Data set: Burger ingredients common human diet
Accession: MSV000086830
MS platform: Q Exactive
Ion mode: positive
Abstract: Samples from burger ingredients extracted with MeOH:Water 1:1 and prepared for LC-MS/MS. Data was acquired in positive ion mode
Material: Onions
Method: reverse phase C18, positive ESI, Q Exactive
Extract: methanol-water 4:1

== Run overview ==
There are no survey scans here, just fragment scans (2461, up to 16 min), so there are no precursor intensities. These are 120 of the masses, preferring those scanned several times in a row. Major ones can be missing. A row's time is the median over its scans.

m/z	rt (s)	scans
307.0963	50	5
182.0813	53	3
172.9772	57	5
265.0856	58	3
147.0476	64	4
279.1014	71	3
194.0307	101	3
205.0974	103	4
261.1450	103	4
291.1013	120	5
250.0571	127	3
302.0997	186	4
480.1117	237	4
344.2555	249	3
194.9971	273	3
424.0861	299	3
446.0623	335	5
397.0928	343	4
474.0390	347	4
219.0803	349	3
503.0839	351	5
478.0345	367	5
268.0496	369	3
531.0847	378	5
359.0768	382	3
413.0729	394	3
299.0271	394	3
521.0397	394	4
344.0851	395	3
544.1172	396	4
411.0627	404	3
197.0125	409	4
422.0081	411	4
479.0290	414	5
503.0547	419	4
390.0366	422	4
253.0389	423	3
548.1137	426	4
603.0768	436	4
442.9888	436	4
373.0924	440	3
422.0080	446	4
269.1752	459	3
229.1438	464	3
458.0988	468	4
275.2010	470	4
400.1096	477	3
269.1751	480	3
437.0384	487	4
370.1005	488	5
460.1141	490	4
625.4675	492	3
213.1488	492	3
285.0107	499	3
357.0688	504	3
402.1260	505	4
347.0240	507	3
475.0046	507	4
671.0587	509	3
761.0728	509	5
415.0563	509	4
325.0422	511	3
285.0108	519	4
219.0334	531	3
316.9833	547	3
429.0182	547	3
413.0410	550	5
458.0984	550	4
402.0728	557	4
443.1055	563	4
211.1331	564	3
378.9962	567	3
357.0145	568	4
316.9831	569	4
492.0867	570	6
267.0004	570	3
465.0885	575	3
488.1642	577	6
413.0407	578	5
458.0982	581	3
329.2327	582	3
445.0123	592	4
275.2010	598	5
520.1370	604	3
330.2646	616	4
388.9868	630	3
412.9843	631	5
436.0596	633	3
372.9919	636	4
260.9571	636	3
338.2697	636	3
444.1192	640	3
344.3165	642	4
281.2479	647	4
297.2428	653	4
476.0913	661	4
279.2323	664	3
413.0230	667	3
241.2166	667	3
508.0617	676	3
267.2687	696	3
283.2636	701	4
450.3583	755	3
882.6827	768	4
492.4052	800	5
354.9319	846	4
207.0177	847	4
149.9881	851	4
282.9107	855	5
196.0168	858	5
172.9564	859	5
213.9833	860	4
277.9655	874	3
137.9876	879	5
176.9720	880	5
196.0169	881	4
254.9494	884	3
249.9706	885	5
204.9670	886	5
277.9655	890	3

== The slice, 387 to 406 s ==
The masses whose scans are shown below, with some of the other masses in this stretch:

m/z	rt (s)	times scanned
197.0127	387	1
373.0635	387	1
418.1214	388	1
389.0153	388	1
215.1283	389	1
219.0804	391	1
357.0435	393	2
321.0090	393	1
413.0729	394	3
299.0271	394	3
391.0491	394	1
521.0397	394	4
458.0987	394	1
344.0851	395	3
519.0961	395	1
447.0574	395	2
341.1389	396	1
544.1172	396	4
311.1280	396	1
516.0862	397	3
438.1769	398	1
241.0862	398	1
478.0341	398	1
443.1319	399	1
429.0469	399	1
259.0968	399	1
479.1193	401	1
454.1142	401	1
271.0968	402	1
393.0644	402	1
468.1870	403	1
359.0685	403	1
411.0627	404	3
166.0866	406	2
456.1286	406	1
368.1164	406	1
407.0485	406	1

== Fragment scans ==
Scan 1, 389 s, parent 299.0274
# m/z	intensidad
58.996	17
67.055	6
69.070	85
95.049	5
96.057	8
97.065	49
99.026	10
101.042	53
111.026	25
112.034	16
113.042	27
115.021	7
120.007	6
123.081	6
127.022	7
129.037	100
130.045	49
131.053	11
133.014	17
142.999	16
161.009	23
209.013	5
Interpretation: By mass alone: 97.065 C6H9O+, 95.049 C6H7O+, 69.070 C5H9+, 67.055 C5H7+. Tentative formulas, best first: C10H11N4O3S2+ 0.42.

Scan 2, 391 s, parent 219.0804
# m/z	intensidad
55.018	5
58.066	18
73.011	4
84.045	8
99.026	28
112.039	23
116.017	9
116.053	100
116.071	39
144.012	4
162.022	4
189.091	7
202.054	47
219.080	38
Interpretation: Ion formula C8H15N2O3S+; adduct and structure open. Class: Carboxylic acids and derivatives.
Annotated peaks: m/z 55.018 C3H3O+ (C5H12N2O2S lost); m/z 58.066 C3H8N+ (C5H7NO3S lost); m/z 73.011 C3H5S+ (C5H10N2O3 lost); m/z 84.045 C4H6NO+ (C4H9NO2S lost); m/z 99.026 C5H7S+ (C3H8N2O3 lost); m/z 112.039 C5H6NO2+ (C3H9NOS lost); m/z 116.017 C4H6NOS+ (C4H9NO2 lost); m/z 116.053 C5H10NS+ (C3H5NO3 lost); m/z 116.071 C5H10NO2+ (C3H5NOS lost); m/z 144.012 C5H6NO2S+ (C3H9NO lost); m/z 162.022 C5H8NO3S+ (C3H7N lost); m/z 202.054 C8H12NO3S+ (NH3 lost); m/z 219.080 C8H15N2O3S+ (precursor)

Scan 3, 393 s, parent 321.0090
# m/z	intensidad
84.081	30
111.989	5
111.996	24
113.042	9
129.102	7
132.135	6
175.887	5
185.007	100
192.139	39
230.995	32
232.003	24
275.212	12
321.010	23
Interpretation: By mass alone: 84.081 C5H10N+. Possible markers: 84.081 (lysine or pipecolate immonium).

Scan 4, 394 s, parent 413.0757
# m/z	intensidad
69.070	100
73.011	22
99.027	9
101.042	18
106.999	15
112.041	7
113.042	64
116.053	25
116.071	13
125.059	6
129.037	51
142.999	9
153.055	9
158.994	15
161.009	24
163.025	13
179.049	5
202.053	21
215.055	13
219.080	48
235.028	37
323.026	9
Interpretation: By mass alone: 153.055 C8H9O3+, 116.071 C5H10NO2+, 69.070 C5H9+.

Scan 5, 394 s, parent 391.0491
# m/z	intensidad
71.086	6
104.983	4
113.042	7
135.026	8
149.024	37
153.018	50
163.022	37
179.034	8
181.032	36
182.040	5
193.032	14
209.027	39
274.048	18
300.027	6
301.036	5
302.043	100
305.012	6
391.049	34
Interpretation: Tentative formulas, best first: C18H15O8S+ 0.84. If right, neutral C18H14O8S, [M+H]+. Under C18H15O8S+: fragments: 305.012 C14H9O6S+, 301.036 C15H9O7+, 209.027 C10H9O3S+, 193.032 C10H9O2S+, 181.032 C9H9O2S+, 179.034 C9H7O4+, 163.022 C9H7OS+, 153.018 C7H5O4+, 149.024 C8H5O3+, 135.026 C8H7S+, 113.042 C6H9S+, 104.983 C2HO5+.

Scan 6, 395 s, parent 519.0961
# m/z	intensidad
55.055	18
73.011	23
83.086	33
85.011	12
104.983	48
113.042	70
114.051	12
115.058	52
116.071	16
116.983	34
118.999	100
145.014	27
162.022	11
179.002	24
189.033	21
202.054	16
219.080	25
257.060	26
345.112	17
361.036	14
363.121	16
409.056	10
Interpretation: By mass alone: 116.071 C5H10NO2+, 83.086 C6H11+, 55.055 C4H7+.

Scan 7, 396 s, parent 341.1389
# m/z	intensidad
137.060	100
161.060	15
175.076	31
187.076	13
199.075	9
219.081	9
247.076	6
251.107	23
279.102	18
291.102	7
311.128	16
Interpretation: Ion formula C20H21O5+; adduct and structure open.
Annotated peaks: m/z 137.060 C8H9O2+; m/z 161.060 C10H9O2+ (C10H12O3 lost); m/z 175.076 C11H11O2+ (C9H10O3 lost); m/z 187.076 C12H11O2+ (C8H10O3 lost); m/z 199.075 C13H11O2+ (C7H10O3 lost); m/z 219.081 C16H11O+ (C4H10O4 lost); m/z 247.076 C17H11O2+; m/z 251.107 C17H15O2+ (C3H6O3 lost); m/z 279.102 C18H15O3+ (C2H6O2 lost); m/z 291.102 C19H15O3+; m/z 311.128 C19H19O4+ (CH2O lost)

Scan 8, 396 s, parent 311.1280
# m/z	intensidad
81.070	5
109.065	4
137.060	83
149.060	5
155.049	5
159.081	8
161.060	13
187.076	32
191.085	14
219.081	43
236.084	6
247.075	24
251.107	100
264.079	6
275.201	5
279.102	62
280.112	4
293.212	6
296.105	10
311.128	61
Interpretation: Ion formula C19H19O4+; adduct and structure open.
Annotated peaks: m/z 81.070 C6H9+; m/z 109.065 C7H9O+; m/z 137.060 C8H9O2+ (C11H10O2 lost); m/z 149.060 C9H9O2+ (C10H10O2 lost); m/z 155.049 C11H7O+ (C8H12O3 lost); m/z 159.081 C11H11O+ (C8H8O3 lost); m/z 161.060 C10H9O2+ (C9H10O2 lost); m/z 187.076 C12H11O2+ (C7H8O2 lost); m/z 191.085 C15H11+ (C4H8O4 lost); m/z 219.081 C16H11O+ (C3H8O3 lost); m/z 247.075 C17H11O2+; m/z 251.107 C17H15O2+ (C2H4O2 lost); m/z 279.102 C18H15O3+ (CH4O lost); m/z 311.128 C19H19O4+ (precursor)

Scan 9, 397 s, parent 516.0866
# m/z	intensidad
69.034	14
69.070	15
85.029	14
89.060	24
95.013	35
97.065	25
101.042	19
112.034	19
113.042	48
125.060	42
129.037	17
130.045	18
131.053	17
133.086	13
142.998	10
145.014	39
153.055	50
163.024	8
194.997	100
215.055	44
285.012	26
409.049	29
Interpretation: By mass alone: 153.055 C8H9O3+, 142.998 C5H3O5+, 133.086 C6H13O3+, 125.060 C7H9O2+, 97.065 C6H9O+, 95.013 C5H3O2+, 89.060 C4H9O2+, 85.029 C4H5O2+, 69.070 C5H9+, 69.034 C4H5O+. Possible markers: 89.060 (polyethylene glycol unit).

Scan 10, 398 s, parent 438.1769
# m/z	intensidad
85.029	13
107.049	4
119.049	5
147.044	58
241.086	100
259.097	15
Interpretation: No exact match. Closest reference: 2-Hydroxy-4-(2-hydroxyethyl)phenyl-beta-D-glucopyranoside, OCCc1ccc(OC2OC(CO)C(O)C(O)C2O)c(O)c1 ([M+NH4]+ 334.1496), shifted by +104.0262 (+C7H4O). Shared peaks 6, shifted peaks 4. That gives C21H24O9 ([M+NH4]+). Treat the relationship as a lead only.
Annotated peaks: m/z 85.029 C4H5O2+; m/z 119.049 C8H7O+; m/z 147.044 C9H7O2+; m/z 241.086 C15H13O3+ (C6H15NO6 lost); m/z 259.097 C15H15O4+ (C6H13NO5 lost)

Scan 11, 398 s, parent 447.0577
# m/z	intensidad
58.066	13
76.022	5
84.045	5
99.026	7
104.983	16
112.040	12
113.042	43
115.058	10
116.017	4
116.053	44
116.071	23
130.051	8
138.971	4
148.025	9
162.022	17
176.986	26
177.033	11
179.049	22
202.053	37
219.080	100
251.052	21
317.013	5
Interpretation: By mass alone: 116.071 C5H10NO2+, 112.040 C5H6NO2+, 58.066 C3H8N+.

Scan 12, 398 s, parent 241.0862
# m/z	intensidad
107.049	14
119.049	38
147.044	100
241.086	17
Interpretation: Ion formula C15H13O3+; adduct and structure open.
Annotated peaks: m/z 107.049 C7H7O+ (C8H6O2 lost); m/z 119.049 C8H7O+ (C7H6O2 lost); m/z 147.044 C9H7O2+ (C6H6O lost); m/z 241.086 C15H13O3+ (precursor)

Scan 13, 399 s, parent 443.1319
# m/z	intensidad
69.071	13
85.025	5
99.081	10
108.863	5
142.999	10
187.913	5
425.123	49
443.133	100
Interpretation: Appears at about the same time as scan 10, and together they fit one molecule, C21H24O9, as [M+NH4]+ there and [M+Na]+ here. The ion is then C21H24NaO9+.
Annotated peaks: m/z 69.071 C5H9+; m/z 85.025 C2H6NaO2+; m/z 99.081 C6H11O+; m/z 425.123 C21H22NaO8+ (H2O lost); m/z 443.133 C21H24NaO9+ (precursor)

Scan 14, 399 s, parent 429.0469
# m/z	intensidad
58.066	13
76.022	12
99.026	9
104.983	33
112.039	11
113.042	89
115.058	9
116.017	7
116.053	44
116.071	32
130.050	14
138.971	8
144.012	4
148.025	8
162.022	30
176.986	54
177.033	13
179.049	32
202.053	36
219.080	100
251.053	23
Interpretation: By mass alone: 130.050 C5H8NO3+, 116.071 C5H10NO2+, 112.039 C5H6NO2+, 58.066 C3H8N+.

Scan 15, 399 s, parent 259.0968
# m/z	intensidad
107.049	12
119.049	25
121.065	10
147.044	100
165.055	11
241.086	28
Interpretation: Ion formula C15H15O4+; adduct and structure open. Class: Stilbenes.
Annotated peaks: m/z 107.049 C7H7O+ (C8H8O3 lost); m/z 119.049 C8H7O+ (C7H8O3 lost); m/z 121.065 C8H9O+ (C7H6O3 lost); m/z 147.044 C9H7O2+ (C6H8O2 lost); m/z 165.055 C9H9O3+ (C6H6O lost); m/z 241.086 C15H13O3+ (H2O lost)

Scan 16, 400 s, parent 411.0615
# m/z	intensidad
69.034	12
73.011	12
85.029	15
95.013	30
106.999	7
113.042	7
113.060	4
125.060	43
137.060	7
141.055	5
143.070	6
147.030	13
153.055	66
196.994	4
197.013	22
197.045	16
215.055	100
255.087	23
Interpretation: By mass alone: 153.055 C8H9O3+, 143.070 C7H11O3+, 141.055 C7H9O3+, 137.060 C8H9O2+, 125.060 C7H9O2+, 95.013 C5H3O2+, 85.029 C4H5O2+, 69.034 C4H5O+. Tentative formulas, best first: C15H15N4O8S+ 0.35.

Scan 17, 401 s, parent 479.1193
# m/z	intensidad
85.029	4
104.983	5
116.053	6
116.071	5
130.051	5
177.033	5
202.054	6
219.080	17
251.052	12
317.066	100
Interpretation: Mass differences fit C6H10O5 to 317.066. By mass alone: 116.071 C5H10NO2+. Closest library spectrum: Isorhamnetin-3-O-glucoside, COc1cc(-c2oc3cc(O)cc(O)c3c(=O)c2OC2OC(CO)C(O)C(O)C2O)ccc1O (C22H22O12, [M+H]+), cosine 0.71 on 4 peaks; too weak to name it.

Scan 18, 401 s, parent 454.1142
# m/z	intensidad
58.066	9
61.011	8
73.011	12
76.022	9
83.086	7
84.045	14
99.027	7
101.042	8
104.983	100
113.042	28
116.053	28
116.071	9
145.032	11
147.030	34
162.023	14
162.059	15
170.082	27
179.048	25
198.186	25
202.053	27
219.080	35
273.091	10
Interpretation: By mass alone: 170.082 C8H12NO3+, 116.071 C5H10NO2+, 84.045 C4H6NO+, 83.086 C6H11+, 58.066 C3H8N+. Tentative formulas, best first: C24H24NO4S2+ 0.15.

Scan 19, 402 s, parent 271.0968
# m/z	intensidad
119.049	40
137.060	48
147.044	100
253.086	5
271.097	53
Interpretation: Ion formula C16H15O4+; adduct and structure open.
Annotated peaks: m/z 119.049 C8H7O+ (C8H8O3 lost); m/z 137.060 C8H9O2+ (C8H6O2 lost); m/z 147.044 C9H7O2+ (C7H8O2 lost); m/z 253.086 C16H13O3+ (H2O lost); m/z 271.097 C16H15O4+ (precursor)

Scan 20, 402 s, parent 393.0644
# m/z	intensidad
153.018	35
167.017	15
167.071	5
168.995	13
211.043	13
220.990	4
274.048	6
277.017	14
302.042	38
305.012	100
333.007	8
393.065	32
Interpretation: Best formula C18H16O8S as [M+H]+; not identified further.
Annotated peaks: m/z 153.018 C7H5O4+; m/z 167.017 C8H7O2S+; m/z 167.071 C9H11O3+; m/z 168.995 C7H5O3S+; m/z 211.043 C10H11O3S+ (C8H6O5 lost); m/z 277.017 C13H9O5S+ (C5H8O3 lost); m/z 302.042 C15H10O7+•; m/z 305.012 C14H9O6S+ (C4H8O2 lost); m/z 333.007 C15H9O7S+ (C3H8O lost); m/z 393.065 C18H17O8S+ (precursor)

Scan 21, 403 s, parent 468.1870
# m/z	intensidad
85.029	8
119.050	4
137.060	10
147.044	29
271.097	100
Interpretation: Likely formula C22H26O10 ([M+NH4]+, ion C22H30NO10+).
Annotated peaks: m/z 85.029 C4H5O2+; m/z 119.050 C8H7O+; m/z 137.060 C8H9O2+; m/z 147.044 C9H7O2+; m/z 271.097 C16H15O4+ (C6H15NO6 lost)
Structure candidates for C22H26O10 [M+NH4]+, most likely first: COc1cc(CCc2cccc(O)c2C(=O)O)ccc1OC1OC(CO)C(O)C(O)C1O (in silico) (0.10); COc1cc(CCc2cccc(OC3OC(CO)C(O)C(O)C3O)c2C(=O)O)ccc1O (in silico) (0.07); not listed (0.83)

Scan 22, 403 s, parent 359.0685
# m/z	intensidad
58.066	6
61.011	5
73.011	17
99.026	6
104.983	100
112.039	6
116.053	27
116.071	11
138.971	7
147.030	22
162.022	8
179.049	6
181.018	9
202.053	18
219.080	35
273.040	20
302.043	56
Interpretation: By mass alone: 116.071 C5H10NO2+, 112.039 C5H6NO2+, 58.066 C3H8N+.

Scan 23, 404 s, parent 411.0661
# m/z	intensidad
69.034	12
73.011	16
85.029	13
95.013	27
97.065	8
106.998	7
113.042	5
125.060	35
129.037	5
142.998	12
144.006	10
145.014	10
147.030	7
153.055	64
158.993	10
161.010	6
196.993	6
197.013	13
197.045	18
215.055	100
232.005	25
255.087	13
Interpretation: By mass alone: 153.055 C8H9O3+, 142.998 C5H3O5+, 125.060 C7H9O2+, 97.065 C6H9O+, 95.013 C5H3O2+, 85.029 C4H5O2+, 69.034 C4H5O+. Tentative formulas, best first: C15H20N2NaO6S2+ 0.22.

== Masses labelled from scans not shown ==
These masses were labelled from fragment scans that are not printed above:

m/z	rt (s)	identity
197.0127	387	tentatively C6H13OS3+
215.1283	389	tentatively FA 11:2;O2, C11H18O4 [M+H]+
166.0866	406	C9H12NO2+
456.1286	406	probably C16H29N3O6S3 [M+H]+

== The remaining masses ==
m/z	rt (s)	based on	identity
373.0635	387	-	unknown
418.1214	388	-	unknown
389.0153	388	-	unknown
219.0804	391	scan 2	C8H15N2O3S+
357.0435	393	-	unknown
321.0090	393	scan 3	unknown
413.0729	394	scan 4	unknown
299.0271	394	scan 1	unknown
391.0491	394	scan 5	unknown
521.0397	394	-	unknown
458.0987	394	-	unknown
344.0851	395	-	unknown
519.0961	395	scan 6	unknown
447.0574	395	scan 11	unknown
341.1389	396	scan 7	C20H21O5+
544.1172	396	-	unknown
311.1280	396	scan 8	C19H19O4+
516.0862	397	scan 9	unknown
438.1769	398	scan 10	probably C21H24O9 [M+NH4]+
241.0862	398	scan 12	C15H13O3+
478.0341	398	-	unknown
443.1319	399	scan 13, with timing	probably [M+Na]+ of the molecule that gives 438.1769 (C21H24O9)
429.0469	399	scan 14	unknown
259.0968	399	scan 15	C15H15O4+
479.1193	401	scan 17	unknown
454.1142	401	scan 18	unknown
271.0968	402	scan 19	C16H15O4+
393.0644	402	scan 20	probably C18H16O8S [M+H]+
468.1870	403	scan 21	probably C22H26O10 [M+NH4]+
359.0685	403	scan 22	unknown
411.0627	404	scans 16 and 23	unknown
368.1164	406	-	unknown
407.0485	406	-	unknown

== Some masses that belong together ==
- At 398 s, 2 masses probably come from one molecule, C21H24O9: 438.1769 [M+NH4]+ and 443.1319 [M+Na]+.